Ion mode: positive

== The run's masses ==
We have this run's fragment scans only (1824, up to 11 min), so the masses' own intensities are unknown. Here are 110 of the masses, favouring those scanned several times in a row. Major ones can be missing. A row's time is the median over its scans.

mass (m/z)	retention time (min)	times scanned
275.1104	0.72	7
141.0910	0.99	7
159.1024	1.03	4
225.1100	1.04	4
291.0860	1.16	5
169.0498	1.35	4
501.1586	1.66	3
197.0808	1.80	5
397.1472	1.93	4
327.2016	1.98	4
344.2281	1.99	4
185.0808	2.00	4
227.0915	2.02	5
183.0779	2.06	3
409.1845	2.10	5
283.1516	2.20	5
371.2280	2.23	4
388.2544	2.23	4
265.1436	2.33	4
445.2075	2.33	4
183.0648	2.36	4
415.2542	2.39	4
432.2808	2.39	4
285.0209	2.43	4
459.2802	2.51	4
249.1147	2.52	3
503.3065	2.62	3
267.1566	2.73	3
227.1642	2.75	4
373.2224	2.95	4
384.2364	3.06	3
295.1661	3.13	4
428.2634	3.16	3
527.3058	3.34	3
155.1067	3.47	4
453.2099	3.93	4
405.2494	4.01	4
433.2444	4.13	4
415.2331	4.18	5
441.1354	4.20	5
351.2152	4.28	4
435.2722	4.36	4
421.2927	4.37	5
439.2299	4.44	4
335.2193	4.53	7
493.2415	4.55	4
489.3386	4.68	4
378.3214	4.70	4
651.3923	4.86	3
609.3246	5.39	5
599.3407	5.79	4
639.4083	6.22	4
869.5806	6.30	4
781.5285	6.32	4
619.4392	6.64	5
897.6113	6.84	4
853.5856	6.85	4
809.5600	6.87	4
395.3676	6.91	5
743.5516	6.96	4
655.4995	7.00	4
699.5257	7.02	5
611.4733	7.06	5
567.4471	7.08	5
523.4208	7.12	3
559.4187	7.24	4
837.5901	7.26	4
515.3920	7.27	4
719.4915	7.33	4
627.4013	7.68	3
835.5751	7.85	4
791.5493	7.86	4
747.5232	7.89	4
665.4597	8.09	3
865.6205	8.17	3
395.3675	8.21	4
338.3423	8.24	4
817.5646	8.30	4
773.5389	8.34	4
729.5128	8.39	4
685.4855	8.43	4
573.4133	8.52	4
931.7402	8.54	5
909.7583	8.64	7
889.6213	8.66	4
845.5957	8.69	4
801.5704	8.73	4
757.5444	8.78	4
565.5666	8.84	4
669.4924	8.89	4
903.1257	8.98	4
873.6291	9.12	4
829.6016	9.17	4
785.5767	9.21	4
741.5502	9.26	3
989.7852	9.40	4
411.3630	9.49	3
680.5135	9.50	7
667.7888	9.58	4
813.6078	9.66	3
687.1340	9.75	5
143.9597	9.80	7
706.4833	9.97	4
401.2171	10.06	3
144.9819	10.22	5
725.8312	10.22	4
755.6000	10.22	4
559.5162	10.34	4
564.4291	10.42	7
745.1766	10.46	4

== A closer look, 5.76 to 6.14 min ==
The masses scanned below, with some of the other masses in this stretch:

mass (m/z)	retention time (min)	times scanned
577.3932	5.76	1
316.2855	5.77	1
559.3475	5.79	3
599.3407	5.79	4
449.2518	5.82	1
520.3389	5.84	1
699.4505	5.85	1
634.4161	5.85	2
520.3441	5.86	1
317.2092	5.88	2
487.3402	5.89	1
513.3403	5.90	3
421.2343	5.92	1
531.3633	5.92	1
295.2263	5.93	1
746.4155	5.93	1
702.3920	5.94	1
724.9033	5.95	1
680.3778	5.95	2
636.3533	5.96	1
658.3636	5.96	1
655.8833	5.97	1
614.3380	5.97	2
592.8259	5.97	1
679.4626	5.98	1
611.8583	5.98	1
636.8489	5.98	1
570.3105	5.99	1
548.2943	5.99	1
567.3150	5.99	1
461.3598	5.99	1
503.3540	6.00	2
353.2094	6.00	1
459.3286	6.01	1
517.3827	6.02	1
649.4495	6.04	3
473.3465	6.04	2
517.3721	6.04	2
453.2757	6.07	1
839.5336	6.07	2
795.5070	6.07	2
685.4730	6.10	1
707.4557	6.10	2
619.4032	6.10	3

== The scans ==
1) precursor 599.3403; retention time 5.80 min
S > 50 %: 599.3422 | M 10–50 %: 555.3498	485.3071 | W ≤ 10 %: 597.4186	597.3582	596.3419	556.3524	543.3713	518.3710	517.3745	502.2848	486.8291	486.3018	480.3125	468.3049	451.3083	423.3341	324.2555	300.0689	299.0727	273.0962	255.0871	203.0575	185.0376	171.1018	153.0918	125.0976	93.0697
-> Mass differences fit CO2 to 555.3498. By mass alone: 171.1018 C9H15O3+, 153.0918 C9H13O2+, 93.0697 C7H9+.

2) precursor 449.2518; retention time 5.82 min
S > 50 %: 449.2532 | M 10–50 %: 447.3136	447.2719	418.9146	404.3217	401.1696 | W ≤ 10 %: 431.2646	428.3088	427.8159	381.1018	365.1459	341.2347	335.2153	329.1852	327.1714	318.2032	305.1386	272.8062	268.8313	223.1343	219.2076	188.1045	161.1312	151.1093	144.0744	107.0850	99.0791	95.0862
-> By mass alone: 107.0850 C8H11+, 95.0862 C7H11+.

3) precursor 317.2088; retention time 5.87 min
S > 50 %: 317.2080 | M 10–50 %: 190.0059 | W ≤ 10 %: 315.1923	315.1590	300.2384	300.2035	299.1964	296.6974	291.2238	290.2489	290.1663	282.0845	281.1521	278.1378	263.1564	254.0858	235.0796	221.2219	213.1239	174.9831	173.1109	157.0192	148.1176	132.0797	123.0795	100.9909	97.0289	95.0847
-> Best ion formula, uncertain: C18H30NaO3+. This scan alone may not settle the call.

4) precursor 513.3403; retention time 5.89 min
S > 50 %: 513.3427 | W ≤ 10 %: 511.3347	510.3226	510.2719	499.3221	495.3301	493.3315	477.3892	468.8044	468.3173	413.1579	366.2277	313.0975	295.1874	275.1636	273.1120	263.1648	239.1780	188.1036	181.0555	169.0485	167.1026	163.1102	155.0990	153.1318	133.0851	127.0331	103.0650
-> Mass differences fit H2O to 495.3301.

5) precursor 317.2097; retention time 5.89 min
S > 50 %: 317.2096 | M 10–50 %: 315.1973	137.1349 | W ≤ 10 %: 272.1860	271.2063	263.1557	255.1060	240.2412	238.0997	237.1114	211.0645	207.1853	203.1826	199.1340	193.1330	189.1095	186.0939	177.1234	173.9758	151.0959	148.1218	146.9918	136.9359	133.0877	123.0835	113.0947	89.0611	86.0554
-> Best ion formula, uncertain: C18H30NaO3+. This scan alone may not settle the call.

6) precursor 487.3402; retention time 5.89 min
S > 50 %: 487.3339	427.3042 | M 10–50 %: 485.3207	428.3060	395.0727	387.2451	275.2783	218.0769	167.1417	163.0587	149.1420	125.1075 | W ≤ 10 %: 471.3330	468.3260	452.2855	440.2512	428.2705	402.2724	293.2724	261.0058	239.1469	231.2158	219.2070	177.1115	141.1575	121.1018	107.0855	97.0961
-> By mass alone: 125.1075 C7H13N2+, 121.1018 C9H13+, 107.0855 C8H11+.

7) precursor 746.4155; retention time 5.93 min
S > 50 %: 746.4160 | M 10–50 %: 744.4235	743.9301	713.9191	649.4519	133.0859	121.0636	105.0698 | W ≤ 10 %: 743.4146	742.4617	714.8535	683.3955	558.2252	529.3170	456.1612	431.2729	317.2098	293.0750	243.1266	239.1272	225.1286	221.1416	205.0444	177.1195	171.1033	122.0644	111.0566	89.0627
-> By mass alone: 133.0859 C6H13O3+, 105.0698 C8H9+. Possible markers: 133.0859 (polyethylene glycol unit).

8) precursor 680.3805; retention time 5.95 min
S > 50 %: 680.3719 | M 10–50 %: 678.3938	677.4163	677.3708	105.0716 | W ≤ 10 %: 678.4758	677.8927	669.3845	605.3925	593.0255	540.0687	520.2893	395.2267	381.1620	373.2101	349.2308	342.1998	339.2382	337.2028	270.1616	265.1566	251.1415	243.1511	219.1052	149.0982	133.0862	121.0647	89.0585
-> By mass alone: 133.0862 C6H13O3+, 121.0647 C8H9O+. Possible markers: 133.0862 (polyethylene glycol unit).

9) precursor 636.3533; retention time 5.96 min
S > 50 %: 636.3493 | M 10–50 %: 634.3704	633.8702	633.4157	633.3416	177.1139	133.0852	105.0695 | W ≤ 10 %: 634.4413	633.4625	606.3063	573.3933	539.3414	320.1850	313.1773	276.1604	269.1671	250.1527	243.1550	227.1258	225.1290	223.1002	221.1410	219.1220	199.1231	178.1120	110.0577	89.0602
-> By mass alone: 105.0695 C8H9+, 89.0602 C4H9O2+. Possible markers: 89.0602 (polyethylene glycol unit).

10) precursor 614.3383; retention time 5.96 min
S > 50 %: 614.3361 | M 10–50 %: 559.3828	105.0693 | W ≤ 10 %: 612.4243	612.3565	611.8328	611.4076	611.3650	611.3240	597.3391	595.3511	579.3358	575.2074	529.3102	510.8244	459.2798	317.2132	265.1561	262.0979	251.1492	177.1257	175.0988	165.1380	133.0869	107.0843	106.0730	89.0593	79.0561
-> By mass alone: 105.0693 C8H9+, 89.0593 C4H9O2+. Possible markers: 89.0593 (polyethylene glycol unit).

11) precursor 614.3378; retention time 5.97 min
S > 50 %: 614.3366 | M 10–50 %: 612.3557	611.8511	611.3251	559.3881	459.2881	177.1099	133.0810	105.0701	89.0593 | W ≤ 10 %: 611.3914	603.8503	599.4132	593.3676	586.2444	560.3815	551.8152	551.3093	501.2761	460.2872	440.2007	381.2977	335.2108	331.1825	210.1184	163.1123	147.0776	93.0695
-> By mass alone: 163.1123 C11H15O+, 105.0701 C8H9+, 93.0695 C7H9+, 89.0593 C4H9O2+. Possible markers: 89.0593 (polyethylene glycol unit).

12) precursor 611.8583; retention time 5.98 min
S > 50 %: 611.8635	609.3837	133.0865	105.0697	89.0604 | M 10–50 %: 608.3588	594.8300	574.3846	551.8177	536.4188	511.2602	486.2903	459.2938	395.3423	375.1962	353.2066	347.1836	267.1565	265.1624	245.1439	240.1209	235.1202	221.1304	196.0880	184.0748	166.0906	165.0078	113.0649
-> By mass alone: 133.0865 C6H13O3+, 105.0697 C8H9+, 89.0604 C4H9O2+. Possible markers: 133.0865 (polyethylene glycol unit), 89.0604 (polyethylene glycol unit).

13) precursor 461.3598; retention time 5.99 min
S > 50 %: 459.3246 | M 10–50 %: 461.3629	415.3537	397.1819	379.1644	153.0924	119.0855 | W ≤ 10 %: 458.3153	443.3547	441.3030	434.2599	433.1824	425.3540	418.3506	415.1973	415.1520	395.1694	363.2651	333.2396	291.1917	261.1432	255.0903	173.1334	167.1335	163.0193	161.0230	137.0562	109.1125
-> Mass differences fit CH2O2 to 415.3537. By mass alone: 173.1334 C13H17+, 119.0855 C9H11+.

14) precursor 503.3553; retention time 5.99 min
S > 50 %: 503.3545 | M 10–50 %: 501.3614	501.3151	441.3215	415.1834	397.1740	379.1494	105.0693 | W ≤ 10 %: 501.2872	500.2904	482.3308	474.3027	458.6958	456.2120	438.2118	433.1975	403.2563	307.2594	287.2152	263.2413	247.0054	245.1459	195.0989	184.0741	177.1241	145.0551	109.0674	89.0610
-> Best ion formula, uncertain: C25H52NaO8+. This ion alone may not settle the call.

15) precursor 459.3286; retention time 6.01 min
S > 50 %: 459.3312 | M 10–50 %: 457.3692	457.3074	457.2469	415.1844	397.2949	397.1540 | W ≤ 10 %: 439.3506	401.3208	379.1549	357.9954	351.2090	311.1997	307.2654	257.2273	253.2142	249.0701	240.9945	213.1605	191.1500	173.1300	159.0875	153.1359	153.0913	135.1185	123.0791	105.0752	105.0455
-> Best ion formula, uncertain: C23H48NaO7+. This ion alone may not settle the call.

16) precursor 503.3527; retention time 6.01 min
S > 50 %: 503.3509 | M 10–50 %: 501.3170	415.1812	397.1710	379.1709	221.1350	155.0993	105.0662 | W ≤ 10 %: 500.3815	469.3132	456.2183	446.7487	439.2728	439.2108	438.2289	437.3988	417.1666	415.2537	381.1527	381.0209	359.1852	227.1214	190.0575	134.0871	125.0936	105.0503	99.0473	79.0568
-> By mass alone: 105.0662 C3H9N2O2+.

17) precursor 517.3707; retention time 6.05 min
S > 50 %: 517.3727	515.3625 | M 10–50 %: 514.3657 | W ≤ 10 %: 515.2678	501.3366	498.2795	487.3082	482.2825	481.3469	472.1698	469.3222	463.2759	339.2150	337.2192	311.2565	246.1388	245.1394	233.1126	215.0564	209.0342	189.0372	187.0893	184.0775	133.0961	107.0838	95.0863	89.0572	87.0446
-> By mass alone: 95.0863 C7H11+, 87.0446 C4H7O2+.

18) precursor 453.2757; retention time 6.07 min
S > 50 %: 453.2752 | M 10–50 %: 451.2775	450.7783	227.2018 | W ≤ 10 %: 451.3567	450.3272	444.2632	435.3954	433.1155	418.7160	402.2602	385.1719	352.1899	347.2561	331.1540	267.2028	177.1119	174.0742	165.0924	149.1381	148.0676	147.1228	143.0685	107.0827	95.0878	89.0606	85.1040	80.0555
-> Unassigned.

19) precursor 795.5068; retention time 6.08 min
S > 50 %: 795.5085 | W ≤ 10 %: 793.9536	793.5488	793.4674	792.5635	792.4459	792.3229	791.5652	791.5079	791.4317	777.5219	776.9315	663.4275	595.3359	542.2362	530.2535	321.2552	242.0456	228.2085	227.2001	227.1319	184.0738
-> The ion is C38H76NaO15+. This ion alone may not settle the call.

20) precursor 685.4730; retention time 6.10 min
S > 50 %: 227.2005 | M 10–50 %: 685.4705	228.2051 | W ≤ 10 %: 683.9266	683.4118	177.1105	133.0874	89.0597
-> [M+H]+ of C34H68O13; a weak lead is CCCCCCCCCCCC(=O)OCCOCCOCCOCCOCCOCCOCCOCCOCCOCCOCCO or something close to it. This scan alone may not settle the call.
Peak assignments: 685.4705 C34H69O13+ (precursor); 227.2005 C14H27O2+; 89.0597 C4H9O2+

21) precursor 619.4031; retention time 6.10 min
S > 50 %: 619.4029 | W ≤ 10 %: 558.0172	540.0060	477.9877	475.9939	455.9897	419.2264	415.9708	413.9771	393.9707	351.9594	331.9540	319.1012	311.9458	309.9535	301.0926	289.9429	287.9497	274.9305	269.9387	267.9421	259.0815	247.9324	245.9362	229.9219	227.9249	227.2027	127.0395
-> Best ion formula, uncertain: C30H60NaO11+. This scan alone may not settle the call.

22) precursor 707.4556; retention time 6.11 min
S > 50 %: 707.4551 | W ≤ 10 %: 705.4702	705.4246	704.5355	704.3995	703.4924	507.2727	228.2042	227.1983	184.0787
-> Elutes with scan 20, and together they fit one molecule, C34H68O13, as [M+H]+ there and [M+Na]+ here. The ion is then C34H68NaO13+.

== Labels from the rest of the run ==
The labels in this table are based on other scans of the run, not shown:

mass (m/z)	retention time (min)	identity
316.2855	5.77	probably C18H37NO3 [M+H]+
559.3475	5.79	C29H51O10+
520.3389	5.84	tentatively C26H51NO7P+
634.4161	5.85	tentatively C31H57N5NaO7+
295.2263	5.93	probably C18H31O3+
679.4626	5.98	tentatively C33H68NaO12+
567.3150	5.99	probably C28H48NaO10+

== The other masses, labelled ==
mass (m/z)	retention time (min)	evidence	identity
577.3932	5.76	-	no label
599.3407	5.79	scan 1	no label
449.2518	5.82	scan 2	no label
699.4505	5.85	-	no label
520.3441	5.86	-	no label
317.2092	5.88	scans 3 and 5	tentatively C18H30NaO3+
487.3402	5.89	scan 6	no label
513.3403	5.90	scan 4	no label
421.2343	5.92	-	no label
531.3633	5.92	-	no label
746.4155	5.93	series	likely a PEG-type polymer or detergent, one of a series with steps of C2H4O
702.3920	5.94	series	likely a PEG-type polymer or detergent, one of a series with steps of C2H4O
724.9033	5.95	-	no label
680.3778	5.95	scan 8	no label
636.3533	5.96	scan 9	no label
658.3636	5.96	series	likely a PEG-type polymer or detergent, one of a series with steps of C2H4O
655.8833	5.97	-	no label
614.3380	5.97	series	likely a PEG-type polymer or detergent, one of a series with steps of C2H4O
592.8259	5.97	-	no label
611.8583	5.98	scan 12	no label
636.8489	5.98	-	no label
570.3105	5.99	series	likely a PEG-type polymer or detergent, one of a series with steps of C2H4O
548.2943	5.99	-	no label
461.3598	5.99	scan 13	no label
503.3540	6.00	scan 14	tentatively C25H52NaO8+
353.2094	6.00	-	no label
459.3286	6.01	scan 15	tentatively C23H48NaO7+
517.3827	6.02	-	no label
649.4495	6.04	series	likely a PEG-type polymer or detergent, one of a series with steps of C2H4O
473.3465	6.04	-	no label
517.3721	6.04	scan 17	no label
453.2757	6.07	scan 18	no label
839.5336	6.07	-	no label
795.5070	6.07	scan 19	probably C38H76NaO15+
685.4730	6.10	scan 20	tentatively CCCCCCCCCCCC(=O)OCCOCCOCCOCCOCCOCCOCCOCCOCCOCCOCCO or an isomer, C34H68O13 [M+H]+, usually a lab contaminant
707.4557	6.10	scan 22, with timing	probably [M+Na]+ of the molecule that gives 685.4730 (C34H68O13), usually a lab contaminant
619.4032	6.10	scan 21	tentatively C30H60NaO11+

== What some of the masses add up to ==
- At 6.10 min, 2 masses probably come from one molecule, tentatively CCCCCCCCCCCC(=O)OCCOCCOCCOCCOCCOCCOCCOCCOCCOCCOCCO or an isomer (C34H68O13), usually a lab contaminant: 685.4730 [M+H]+ and 707.4557 [M+Na]+.